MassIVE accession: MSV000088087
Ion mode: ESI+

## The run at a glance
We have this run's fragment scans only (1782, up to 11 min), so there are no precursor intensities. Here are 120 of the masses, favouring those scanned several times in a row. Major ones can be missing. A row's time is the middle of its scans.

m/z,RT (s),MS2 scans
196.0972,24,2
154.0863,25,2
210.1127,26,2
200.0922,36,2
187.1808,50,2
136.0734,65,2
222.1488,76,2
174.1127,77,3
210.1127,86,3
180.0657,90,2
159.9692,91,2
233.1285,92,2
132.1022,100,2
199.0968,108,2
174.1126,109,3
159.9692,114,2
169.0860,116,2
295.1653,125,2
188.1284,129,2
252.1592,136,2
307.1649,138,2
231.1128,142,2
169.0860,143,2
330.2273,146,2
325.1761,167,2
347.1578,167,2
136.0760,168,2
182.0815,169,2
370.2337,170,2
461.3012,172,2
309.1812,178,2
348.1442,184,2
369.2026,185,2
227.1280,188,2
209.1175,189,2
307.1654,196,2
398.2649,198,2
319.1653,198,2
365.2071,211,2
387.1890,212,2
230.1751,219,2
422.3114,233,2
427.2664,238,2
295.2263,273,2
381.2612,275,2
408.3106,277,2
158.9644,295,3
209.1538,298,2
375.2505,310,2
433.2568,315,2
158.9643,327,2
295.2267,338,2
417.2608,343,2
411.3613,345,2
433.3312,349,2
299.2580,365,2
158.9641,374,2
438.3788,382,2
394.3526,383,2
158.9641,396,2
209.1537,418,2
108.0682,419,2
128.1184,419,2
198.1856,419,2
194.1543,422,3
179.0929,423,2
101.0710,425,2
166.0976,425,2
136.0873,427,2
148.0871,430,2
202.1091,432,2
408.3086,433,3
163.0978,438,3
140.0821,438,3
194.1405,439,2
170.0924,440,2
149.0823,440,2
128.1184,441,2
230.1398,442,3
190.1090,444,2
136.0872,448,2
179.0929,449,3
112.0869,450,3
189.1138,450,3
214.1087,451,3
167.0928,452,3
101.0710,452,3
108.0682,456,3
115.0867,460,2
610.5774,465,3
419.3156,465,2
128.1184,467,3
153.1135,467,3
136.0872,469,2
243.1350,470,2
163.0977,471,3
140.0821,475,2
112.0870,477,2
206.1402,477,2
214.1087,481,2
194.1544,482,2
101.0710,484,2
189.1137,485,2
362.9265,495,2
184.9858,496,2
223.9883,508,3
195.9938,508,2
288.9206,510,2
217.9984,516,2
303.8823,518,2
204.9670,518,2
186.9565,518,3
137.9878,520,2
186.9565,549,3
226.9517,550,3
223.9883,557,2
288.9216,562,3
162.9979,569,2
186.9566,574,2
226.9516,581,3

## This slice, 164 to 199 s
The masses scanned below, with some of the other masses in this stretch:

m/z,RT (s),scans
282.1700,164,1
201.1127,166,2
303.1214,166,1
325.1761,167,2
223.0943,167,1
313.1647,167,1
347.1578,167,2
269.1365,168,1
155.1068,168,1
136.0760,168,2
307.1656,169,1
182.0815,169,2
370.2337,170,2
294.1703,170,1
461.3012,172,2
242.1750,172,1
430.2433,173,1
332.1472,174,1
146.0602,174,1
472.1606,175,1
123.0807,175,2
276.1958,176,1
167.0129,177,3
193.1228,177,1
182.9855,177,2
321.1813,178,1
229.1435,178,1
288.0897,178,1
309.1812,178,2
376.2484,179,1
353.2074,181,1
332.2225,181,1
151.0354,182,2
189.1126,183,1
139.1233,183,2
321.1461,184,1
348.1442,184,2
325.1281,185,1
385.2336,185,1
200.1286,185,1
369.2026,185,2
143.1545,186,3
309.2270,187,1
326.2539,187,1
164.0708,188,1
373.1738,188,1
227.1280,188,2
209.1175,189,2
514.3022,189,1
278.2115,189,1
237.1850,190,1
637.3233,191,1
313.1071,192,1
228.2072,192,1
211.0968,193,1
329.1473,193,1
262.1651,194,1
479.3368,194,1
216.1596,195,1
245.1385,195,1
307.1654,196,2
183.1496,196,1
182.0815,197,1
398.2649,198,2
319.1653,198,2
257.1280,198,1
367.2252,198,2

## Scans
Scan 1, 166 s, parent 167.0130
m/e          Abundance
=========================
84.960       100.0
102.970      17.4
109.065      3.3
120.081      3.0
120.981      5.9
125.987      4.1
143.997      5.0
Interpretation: Reads as inorganic or metal-containing ion.

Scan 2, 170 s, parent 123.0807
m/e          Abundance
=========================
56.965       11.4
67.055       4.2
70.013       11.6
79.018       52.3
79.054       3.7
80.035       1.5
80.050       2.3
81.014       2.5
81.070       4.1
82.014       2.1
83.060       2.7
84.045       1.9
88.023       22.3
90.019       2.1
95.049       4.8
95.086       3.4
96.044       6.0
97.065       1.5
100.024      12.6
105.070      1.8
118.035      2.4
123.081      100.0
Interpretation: Ion C8H11O+, likely [M+H]+ of C8H10O; structure open.

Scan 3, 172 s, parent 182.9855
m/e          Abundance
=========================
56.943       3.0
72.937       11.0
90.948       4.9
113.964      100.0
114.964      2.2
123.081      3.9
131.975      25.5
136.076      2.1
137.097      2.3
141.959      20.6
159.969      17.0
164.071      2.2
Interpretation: Reads as inorganic or metal-containing ion.

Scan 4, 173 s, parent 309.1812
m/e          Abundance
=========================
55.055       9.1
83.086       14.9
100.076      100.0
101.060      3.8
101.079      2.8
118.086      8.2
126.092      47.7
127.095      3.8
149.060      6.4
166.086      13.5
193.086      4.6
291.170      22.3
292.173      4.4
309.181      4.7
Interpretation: The ion is C16H25N2O4+. This scan alone may not settle the call.
Peak assignments:
- 55.055: C4H7+
- 83.086: C6H11+
- 100.076: C5H10NO+
- 118.086: C5H12NO2+
- 126.092: C7H12NO+
- 149.060: C9H9O2+
- 166.086: C9H12NO2+
- 193.086: C11H13O3+
- 291.170: C16H23N2O3+ loss of H2O
- 309.181: C16H25N2O4+ precursor

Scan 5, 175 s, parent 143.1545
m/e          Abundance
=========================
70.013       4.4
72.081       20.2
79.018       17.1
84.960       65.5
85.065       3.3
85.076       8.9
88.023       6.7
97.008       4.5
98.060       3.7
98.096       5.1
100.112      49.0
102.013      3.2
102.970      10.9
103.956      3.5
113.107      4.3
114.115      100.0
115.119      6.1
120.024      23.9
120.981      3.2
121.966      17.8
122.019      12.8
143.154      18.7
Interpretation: Ion C8H19N2+, likely [M+H]+ of C8H18N2; structure open.
Peak assignments:
- 72.081: C4H10N+ loss of C4H9N
- 85.076: C4H9N2+ loss of C4H10
- 98.096: C6H12N+ loss of C2H7N
- 100.112: C6H14N+ loss of C2H5N
- 113.107: C6H13N2+ loss of C2H6
- 143.154: C8H19N2+ precursor

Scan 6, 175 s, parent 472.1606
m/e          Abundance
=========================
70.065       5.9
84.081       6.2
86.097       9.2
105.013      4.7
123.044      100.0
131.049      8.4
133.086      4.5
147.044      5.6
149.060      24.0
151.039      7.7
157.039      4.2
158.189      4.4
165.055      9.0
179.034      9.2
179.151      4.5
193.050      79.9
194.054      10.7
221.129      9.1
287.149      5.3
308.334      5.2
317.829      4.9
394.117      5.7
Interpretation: Ion formula probably C24H26NO9+.
Peak assignments:
- 123.044: C7H7O2+
- 131.049: C9H7O+
- 133.086: C6H13O3+
- 147.044: C9H7O2+
- 149.060: C9H9O2+
- 151.039: C8H7O3+
- 165.055: C9H9O3+
- 179.034: C9H7O4+
- 193.050: C10H9O4+

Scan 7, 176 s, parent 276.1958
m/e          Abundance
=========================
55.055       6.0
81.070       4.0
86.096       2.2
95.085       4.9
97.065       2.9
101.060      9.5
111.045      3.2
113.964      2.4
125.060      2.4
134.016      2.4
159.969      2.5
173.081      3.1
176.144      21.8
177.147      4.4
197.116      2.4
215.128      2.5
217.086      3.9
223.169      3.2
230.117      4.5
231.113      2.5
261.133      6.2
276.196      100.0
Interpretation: Ion C17H26NO2+, likely [M+H]+ of C17H25NO2; structure open.
Peak assignments:
- 55.055: C4H7+
- 81.070: C6H9+
- 86.096: C5H12N+
- 95.085: C7H11+
- 97.065: C6H9O+
- 101.060: C5H9O2+
- 111.045: C6H7O2+
- 125.060: C7H9O2+
- 176.144: C12H18N+
- 223.169: C14H23O2+ loss of C3H3N
- 276.196: C17H26NO2+ precursor

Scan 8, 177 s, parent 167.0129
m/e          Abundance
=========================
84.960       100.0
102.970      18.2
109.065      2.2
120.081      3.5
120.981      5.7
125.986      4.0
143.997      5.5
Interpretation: Reads as inorganic or metal-containing ion.

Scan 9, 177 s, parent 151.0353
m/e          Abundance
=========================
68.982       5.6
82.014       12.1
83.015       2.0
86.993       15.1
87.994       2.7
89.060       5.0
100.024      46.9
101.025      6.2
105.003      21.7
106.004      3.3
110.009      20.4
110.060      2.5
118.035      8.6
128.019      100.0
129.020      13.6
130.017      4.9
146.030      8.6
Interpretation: Likely magnesium adduct ion: MgC5H7N2O2+.

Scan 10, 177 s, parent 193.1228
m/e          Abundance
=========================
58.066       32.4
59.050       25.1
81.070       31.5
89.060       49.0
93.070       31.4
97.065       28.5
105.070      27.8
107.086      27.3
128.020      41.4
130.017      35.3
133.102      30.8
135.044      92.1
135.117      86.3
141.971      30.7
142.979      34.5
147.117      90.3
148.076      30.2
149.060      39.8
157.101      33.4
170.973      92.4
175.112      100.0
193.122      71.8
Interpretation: The ion is C12H17O2+. Possibly formed in the source.
Peak assignments:
- 59.050: C3H7O+
- 81.070: C6H9+
- 93.070: C7H9+
- 97.065: C6H9O+ loss of C6H8O
- 105.070: C8H9+ loss of C4H8O2
- 107.086: C8H11+ loss of C4H6O2
- 133.102: C10H13+ loss of C2H4O2
- 135.044: C8H7O2+ loss of C4H10
- 135.117: C10H15+ loss of C2H2O2
- 147.117: C11H15+ loss of CH2O2
- 149.060: C9H9O2+ loss of C3H8
- 157.101: C12H13+ loss of 2 H2O
- 175.112: C12H15O+ loss of H2O
- 193.122: C12H17O2+ precursor

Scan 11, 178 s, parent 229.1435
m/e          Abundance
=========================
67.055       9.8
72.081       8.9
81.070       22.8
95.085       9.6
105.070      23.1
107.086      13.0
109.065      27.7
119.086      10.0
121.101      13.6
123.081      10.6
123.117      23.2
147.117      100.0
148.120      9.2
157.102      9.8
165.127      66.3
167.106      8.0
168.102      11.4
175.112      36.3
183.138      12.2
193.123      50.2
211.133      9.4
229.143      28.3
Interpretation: Level 3: C12H20O4 | [M+H]+ | FA 12:2;O2 or isomer. Belongs to fatty acid.
Peak assignments:
- 67.055: C5H7+
- 81.070: C6H9+
- 95.085: C7H11+
- 105.070: C8H9+
- 107.086: C8H11+
- 109.065: C7H9O+
- 119.086: C9H11+
- 121.101: C9H13+
- 123.081: C8H11O+
- 123.117: C9H15+
- 147.117: C11H15+
- 157.102: C12H13+
- 165.127: C11H17O+ loss of CH2O2 + H2O
- 175.112: C12H15O+ loss of 3 H2O
- 183.138: C11H19O2+ loss of CH2O2
- 193.123: C12H17O2+ loss of 2 H2O
- 229.143: C12H21O4+ precursor

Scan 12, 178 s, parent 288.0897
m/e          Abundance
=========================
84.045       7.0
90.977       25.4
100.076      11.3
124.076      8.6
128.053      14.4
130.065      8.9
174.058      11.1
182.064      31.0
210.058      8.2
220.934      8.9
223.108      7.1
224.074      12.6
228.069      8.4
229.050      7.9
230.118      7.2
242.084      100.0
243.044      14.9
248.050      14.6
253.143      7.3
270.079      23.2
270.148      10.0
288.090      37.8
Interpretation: Ion formula probably C12H18NO5S+.
Peak assignments:
- 84.045: C4H6NO+
- 100.076: C5H10NO+
- 124.076: C7H10NO+
- 128.053: C6H10NS+
- 130.065: C9H8N+
- 174.058: C7H12NO2S+
- 182.064: C9H12NOS+
- 210.058: C10H12NO2S+ loss of C2H6O3
- 224.074: C11H14NO2S+ loss of CH2O2 + H2O
- 228.069: C10H14NO3S+ loss of C2H4O2
- 242.084: C11H16NO3S+ loss of CH2O2
- 270.079: C12H16NO4S+ loss of H2O
- 288.090: C12H18NO5S+ precursor

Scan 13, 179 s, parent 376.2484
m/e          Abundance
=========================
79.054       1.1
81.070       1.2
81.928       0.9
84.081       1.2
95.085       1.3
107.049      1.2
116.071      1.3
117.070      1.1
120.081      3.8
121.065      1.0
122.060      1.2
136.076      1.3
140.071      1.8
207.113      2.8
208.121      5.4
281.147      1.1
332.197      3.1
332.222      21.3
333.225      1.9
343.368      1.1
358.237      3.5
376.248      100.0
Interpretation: Ion formula probably C22H34NO4+.
Peak assignments:
- 79.054: C6H7+
- 81.070: C6H9+
- 84.081: C5H10N+
- 95.085: C7H11+
- 107.049: C7H7O+
- 116.071: C5H10NO2+
- 117.070: C9H9+
- 120.081: C8H10N+
- 121.065: C8H9O+
- 122.060: C7H8NO+
- 136.076: C8H10NO+
- 140.071: C7H10NO2+
- 332.222: C20H30NO3+ loss of C2H4O
- 358.237: C22H32NO3+ loss of H2O
- 376.248: C22H34NO4+ precursor

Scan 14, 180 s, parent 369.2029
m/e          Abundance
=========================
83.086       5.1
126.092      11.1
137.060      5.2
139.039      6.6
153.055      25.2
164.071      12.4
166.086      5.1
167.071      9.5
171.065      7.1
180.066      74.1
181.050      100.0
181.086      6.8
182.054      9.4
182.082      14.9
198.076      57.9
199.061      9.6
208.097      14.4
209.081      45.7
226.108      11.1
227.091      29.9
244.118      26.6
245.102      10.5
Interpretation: Fragments with one fitting formula: 171.065 C8H11O4+, 167.071 C9H11O3+, 166.086 C9H12NO2+, 153.055 C8H9O3+, 139.039 C7H7O3+, 137.060 C8H9O2+, 126.092 C7H12NO+, 83.086 C6H11+.

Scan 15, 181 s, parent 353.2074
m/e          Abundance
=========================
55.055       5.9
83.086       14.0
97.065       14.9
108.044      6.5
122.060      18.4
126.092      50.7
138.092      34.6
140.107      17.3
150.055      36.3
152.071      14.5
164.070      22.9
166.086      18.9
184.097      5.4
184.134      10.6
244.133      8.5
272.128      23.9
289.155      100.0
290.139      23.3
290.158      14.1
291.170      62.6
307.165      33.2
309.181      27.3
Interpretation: Ion formula probably C18H29N2O5+. This ion alone may not settle the call.
Peak assignments:
- 55.055: C4H7+
- 83.086: C6H11+
- 97.065: C6H9O+
- 108.044: C6H6NO+
- 122.060: C7H8NO+
- 126.092: C7H12NO+
- 138.092: C8H12NO+
- 140.107: C8H14NO+
- 150.055: C8H8NO2+
- 152.071: C8H10NO2+
- 164.070: C9H10NO2+
- 166.086: C9H12NO2+
- 184.097: C9H14NO3+
- 184.134: C10H18NO2+
- 244.133: C15H18NO2+
- 272.128: C16H18NO3+
- 289.155: C16H21N2O3+
- 290.139: C16H20NO4+
- 291.170: C16H23N2O3+ loss of C2H6O2
- 307.165: C16H23N2O4+ loss of C2H6O
- 309.181: C16H25N2O4+ loss of C2H4O

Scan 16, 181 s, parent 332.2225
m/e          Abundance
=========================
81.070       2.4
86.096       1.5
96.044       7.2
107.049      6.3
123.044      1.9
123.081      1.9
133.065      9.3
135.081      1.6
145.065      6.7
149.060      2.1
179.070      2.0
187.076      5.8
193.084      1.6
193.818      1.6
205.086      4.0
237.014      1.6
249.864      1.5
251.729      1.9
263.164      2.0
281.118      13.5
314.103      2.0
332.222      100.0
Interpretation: Fragments with one fitting formula: 135.081 C9H11O+, 123.081 C8H11O+, 123.044 C7H7O2+, 107.049 C7H7O+, 96.044 C5H6NO+, 86.096 C5H12N+, 81.070 C6H9+.

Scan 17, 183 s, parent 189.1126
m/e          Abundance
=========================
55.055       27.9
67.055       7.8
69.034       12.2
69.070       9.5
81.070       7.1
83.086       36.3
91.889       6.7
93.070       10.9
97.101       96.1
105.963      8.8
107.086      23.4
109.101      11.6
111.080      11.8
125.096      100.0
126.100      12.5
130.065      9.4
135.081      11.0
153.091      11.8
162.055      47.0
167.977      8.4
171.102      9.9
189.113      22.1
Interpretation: Ion C9H17O4+, likely [M+H]+ of C9H16O4; structure open. Class: Fatty Acyls.
Chance of each structure for C9H16O4 [M+H]+:
- Azelaic acid, O=C(O)CCCCCCCC(=O)O, p=50%
- 3-ethylheptanedioic acid, CCC(CCCC(=O)O)CC(=O)O, p=3%
- 3,4-dimethylheptanedioic acid, CC(CCC(=O)O)C(C)CC(=O)O, p=3%
- not listed, p=44%
Peak assignments:
- 55.055: C4H7+
- 67.055: C5H7+
- 69.034: C4H5O+
- 69.070: C5H9+
- 81.070: C6H9+
- 83.086: C6H11+
- 93.070: C7H9+
- 97.101: C7H13+ loss of C2H4O4
- 107.086: C8H11+
- 109.101: C8H13+ loss of CH4O4
- 111.080: C7H11O+ loss of C2H6O3
- 125.096: C8H13O+ loss of CH2O2 + H2O
- 135.081: C9H11O+ loss of 3 H2O
- 153.091: C9H13O2+ loss of 2 H2O
- 171.102: C9H15O3+ loss of H2O
- 189.113: C9H17O4+ precursor

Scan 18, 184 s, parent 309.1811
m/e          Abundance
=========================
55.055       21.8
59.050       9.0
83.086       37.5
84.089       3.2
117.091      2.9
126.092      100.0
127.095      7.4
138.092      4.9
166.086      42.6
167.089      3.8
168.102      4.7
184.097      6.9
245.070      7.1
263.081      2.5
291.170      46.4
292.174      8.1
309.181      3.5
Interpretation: Ion formula probably C16H25N2O4+. This scan alone may not settle the call.
Peak assignments:
- 55.055: C4H7+
- 59.050: C3H7O+
- 83.086: C6H11+
- 126.092: C7H12NO+
- 138.092: C8H12NO+
- 166.086: C9H12NO2+
- 168.102: C9H14NO2+
- 184.097: C9H14NO3+
- 291.170: C16H23N2O3+ loss of H2O
- 309.181: C16H25N2O4+ precursor

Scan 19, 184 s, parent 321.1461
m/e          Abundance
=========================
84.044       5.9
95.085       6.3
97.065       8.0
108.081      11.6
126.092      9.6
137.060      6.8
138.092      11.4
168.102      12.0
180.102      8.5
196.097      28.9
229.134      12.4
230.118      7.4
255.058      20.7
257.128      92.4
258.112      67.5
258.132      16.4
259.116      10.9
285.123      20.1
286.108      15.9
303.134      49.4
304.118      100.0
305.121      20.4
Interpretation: The ion is C19H22NaO3+. This ion alone may not settle the call.

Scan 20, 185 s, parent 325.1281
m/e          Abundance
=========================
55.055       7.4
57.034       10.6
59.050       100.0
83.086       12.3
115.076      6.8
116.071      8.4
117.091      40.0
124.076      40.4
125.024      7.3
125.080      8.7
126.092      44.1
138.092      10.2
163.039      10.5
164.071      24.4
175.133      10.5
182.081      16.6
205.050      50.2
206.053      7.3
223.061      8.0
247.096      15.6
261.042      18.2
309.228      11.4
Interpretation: Ion C16H21O7+, likely [M+H]+ of C16H20O7; structure open.
Peak assignments:
- 55.055: C4H7+
- 57.034: C3H5O+
- 59.050: C3H7O+
- 83.086: C6H11+
- 115.076: C6H11O2+
- 117.091: C6H13O2+
- 125.024: C6H5O3+
- 163.039: C9H7O3+
- 205.050: C11H9O4+
- 223.061: C11H11O5+
- 247.096: C14H15O4+ loss of C2H6O3

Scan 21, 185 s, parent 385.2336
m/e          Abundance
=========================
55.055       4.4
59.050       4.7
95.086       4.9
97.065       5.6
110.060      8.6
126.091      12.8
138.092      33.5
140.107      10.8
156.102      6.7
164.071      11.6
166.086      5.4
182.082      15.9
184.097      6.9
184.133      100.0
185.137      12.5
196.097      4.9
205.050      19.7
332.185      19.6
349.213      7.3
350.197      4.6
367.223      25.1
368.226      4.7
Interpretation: Ion C19H33N2O6+; neutral C19H32N2O6, RDBE 5; structure open.
Peak assignments:
- 55.055: C4H7+
- 59.050: C3H7O+
- 95.086: C7H11+
- 97.065: C6H9O+
- 110.060: C6H8NO+
- 126.091: C7H12NO+
- 138.092: C8H12NO+
- 140.107: C8H14NO+
- 156.102: C8H14NO2+
- 164.071: C9H10NO2+
- 166.086: C9H12NO2+
- 182.082: C9H12NO3+
- 184.097: C9H14NO3+
- 184.133: C10H18NO2+
- 196.097: C10H14NO3+
- 205.050: C11H9O4+
- 332.185: C19H26NO4+ loss of 2 H2O + NH3
- 349.213: C19H29N2O4+ loss of 2 H2O
- 350.197: C19H28NO5+ loss of H2O + NH3
- 367.223: C19H31N2O5+ loss of H2O

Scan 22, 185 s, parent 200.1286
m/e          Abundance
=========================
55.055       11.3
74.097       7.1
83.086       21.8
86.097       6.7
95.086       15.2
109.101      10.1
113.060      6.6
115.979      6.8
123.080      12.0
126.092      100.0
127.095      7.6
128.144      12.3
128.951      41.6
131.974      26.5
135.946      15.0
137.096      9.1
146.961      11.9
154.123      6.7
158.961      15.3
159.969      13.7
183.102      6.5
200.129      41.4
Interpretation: The ion is C10H18NO3+.
Peak assignments:
- 55.055: C4H7+
- 74.097: C4H12N+
- 83.086: C6H11+
- 86.097: C5H12N+
- 95.086: C7H11+
- 109.101: C8H13+ loss of C2H5NO3
- 113.060: C6H9O2+ loss of C4H9NO
- 123.080: C8H11O+ loss of C2H7NO2
- 126.092: C7H12NO+ loss of C3H6O2
- 128.144: C8H18N+ loss of C2O3
- 137.096: C9H13O+ loss of CH5NO2
- 154.123: C9H16NO+ loss of CH2O2
- 183.102: C10H15O3+ loss of NH3
- 200.129: C10H18NO3+ precursor

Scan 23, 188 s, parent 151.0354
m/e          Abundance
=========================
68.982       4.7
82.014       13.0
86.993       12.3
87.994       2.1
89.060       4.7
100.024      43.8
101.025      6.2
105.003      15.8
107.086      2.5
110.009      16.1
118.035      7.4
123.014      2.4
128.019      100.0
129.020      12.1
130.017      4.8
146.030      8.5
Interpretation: Likely magnesium adduct ion: MgC5H7N2O2+.

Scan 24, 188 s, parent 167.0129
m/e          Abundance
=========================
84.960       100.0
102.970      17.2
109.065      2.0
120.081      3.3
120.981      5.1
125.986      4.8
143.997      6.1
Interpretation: Reads as inorganic or metal-containing ion.

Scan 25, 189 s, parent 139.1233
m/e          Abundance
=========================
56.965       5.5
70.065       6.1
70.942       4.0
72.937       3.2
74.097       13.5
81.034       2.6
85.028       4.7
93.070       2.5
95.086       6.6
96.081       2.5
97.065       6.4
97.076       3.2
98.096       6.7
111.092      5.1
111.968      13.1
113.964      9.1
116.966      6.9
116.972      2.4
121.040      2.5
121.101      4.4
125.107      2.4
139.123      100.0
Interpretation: Ion formula probably C8H15N2+. This spectrum alone may not be enough to confirm it.

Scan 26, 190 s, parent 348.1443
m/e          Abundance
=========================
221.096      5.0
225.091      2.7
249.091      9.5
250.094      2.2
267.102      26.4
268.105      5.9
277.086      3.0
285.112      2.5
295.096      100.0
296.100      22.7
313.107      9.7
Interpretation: Ion C18H22NO6+, likely [M+NH4]+ of C18H18O6; structure open.
Chance of each structure for C18H18O6 [M+NH4]+:
- O=C(O)CCc1ccc(O)c(-c2cc(CCC(=O)O)ccc2O)c1, p=21%
- 2,2-bis(3-hydroxyphenyl)hexanedioic acid, O=C(O)CCCC(C(=O)O)(c1cccc(O)c1)c1cccc(O)c1, p=5%
- not listed, p=74%
Peak assignments:
- 221.096: C16H13O+
- 249.091: C17H13O2+
- 267.102: C17H15O3+
- 295.096: C18H15O4+ loss of 2 H2O + NH3
- 313.107: C18H17O5+ loss of H2O + NH3

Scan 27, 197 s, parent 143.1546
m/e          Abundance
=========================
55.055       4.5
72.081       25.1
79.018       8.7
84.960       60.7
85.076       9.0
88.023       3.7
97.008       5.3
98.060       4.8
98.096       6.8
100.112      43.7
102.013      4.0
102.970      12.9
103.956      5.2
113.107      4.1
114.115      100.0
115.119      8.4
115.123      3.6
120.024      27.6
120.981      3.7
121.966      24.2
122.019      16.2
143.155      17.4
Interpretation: Ion C8H19N2+, likely [M+H]+ of C8H18N2; structure open.
Peak assignments:
- 55.055: C4H7+ loss of C4H12N2
- 72.081: C4H10N+ loss of C4H9N
- 85.076: C4H9N2+ loss of C4H10
- 98.096: C6H12N+ loss of C2H7N
- 100.112: C6H14N+ loss of C2H5N
- 113.107: C6H13N2+ loss of C2H6
- 143.155: C8H19N2+ precursor

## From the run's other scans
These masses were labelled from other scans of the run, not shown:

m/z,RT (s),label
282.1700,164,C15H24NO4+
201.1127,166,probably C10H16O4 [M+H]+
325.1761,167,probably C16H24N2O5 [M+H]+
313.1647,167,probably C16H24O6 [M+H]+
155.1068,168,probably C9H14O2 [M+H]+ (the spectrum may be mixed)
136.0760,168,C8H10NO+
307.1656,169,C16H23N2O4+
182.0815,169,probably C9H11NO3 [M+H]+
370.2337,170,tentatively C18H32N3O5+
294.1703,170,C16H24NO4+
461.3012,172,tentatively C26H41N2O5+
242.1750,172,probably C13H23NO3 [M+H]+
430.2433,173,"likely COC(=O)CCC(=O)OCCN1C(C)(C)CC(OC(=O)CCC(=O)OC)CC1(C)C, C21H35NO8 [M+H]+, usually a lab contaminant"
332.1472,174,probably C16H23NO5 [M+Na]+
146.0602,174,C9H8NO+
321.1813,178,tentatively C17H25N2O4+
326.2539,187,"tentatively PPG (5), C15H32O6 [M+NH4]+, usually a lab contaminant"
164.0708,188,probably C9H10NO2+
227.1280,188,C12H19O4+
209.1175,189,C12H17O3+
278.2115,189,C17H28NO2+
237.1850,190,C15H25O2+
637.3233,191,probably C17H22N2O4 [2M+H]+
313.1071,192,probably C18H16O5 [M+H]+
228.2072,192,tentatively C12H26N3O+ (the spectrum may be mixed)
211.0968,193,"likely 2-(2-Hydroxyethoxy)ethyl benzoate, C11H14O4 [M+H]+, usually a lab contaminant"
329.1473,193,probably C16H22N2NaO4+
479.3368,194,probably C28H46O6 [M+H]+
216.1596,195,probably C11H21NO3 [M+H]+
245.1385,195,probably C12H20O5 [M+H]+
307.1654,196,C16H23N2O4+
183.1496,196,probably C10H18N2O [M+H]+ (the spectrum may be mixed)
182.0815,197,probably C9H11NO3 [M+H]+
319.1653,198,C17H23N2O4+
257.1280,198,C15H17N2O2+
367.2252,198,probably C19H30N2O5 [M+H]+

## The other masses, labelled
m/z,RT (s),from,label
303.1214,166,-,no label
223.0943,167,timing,probably [M+Na]+ of the molecule that gives 201.1127 (C10H16O4)
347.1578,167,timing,probably [M+Na]+ of the molecule that gives 325.1761 (C16H24N2O5)
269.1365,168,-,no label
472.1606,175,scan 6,tentatively C24H26NO9+
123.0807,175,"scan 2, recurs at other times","probably C8H10O [M+H]+ (perhaps background, or a peak's tail)"
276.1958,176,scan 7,probably C17H25NO2 [M+H]+
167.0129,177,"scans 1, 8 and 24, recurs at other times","probably an inorganic or metal-containing ion (perhaps background, or a peak's tail)"
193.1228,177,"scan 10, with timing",probably [M+H-2H2O]+ of the molecule that gives 229.1435 (tentatively FA 12:2;O2 or an isomer)
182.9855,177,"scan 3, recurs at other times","probably an inorganic or metal-containing ion (perhaps background, or a peak's tail)"
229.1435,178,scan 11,"tentatively FA 12:2;O2 or an isomer, C12H20O4 [M+H]+"
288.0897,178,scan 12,tentatively C12H18NO5S+
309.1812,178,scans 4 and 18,probably C16H25N2O4+
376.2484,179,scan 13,tentatively C22H34NO4+
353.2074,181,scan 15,tentatively C18H29N2O5+
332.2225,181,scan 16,no label
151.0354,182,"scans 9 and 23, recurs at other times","probably a magnesium adduct ion (perhaps background, or a peak's tail)"
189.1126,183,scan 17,probably C9H16O4 [M+H]+
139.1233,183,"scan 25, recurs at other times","tentatively C8H15N2+ (perhaps background, or a peak's tail)"
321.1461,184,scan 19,probably C19H22NaO3+
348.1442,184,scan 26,probably C18H18O6 [M+NH4]+
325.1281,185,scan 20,probably C16H20O7 [M+H]+
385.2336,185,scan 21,C19H33N2O6+
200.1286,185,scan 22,C10H18NO3+
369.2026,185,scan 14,no label
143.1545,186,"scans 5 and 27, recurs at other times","probably C8H18N2 [M+H]+ (perhaps background, or a peak's tail)"
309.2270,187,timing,"probably [M+H]+ of the molecule that gives 326.2539 (tentatively PPG (5)), usually a lab contaminant"
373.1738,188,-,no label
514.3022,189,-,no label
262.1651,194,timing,probably [M+NH4]+ of the molecule that gives 245.1385 (C12H20O5)
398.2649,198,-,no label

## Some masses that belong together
- At 166 s, 2 masses probably come from one molecule, C10H16O4: 201.1127 [M+H]+ and 223.0943 [M+Na]+.
- At 167 s, 2 masses probably come from one molecule, C16H24N2O5: 325.1761 [M+H]+ and 347.1578 [M+Na]+.
- At 178 s, 2 masses probably come from one molecule, tentatively FA 12:2;O2 or an isomer (C12H20O4): 229.1435 [M+H]+ and 193.1228 [M+H-2H2O]+.
- At 187 s, 2 masses probably come from one molecule, tentatively PPG (5) (C15H32O6), usually a lab contaminant: 326.2539 [M+NH4]+ and 309.2270 [M+H]+.
- At 195 s, 2 masses probably come from one molecule, C12H20O5: 245.1385 [M+H]+ and 262.1651 [M+NH4]+.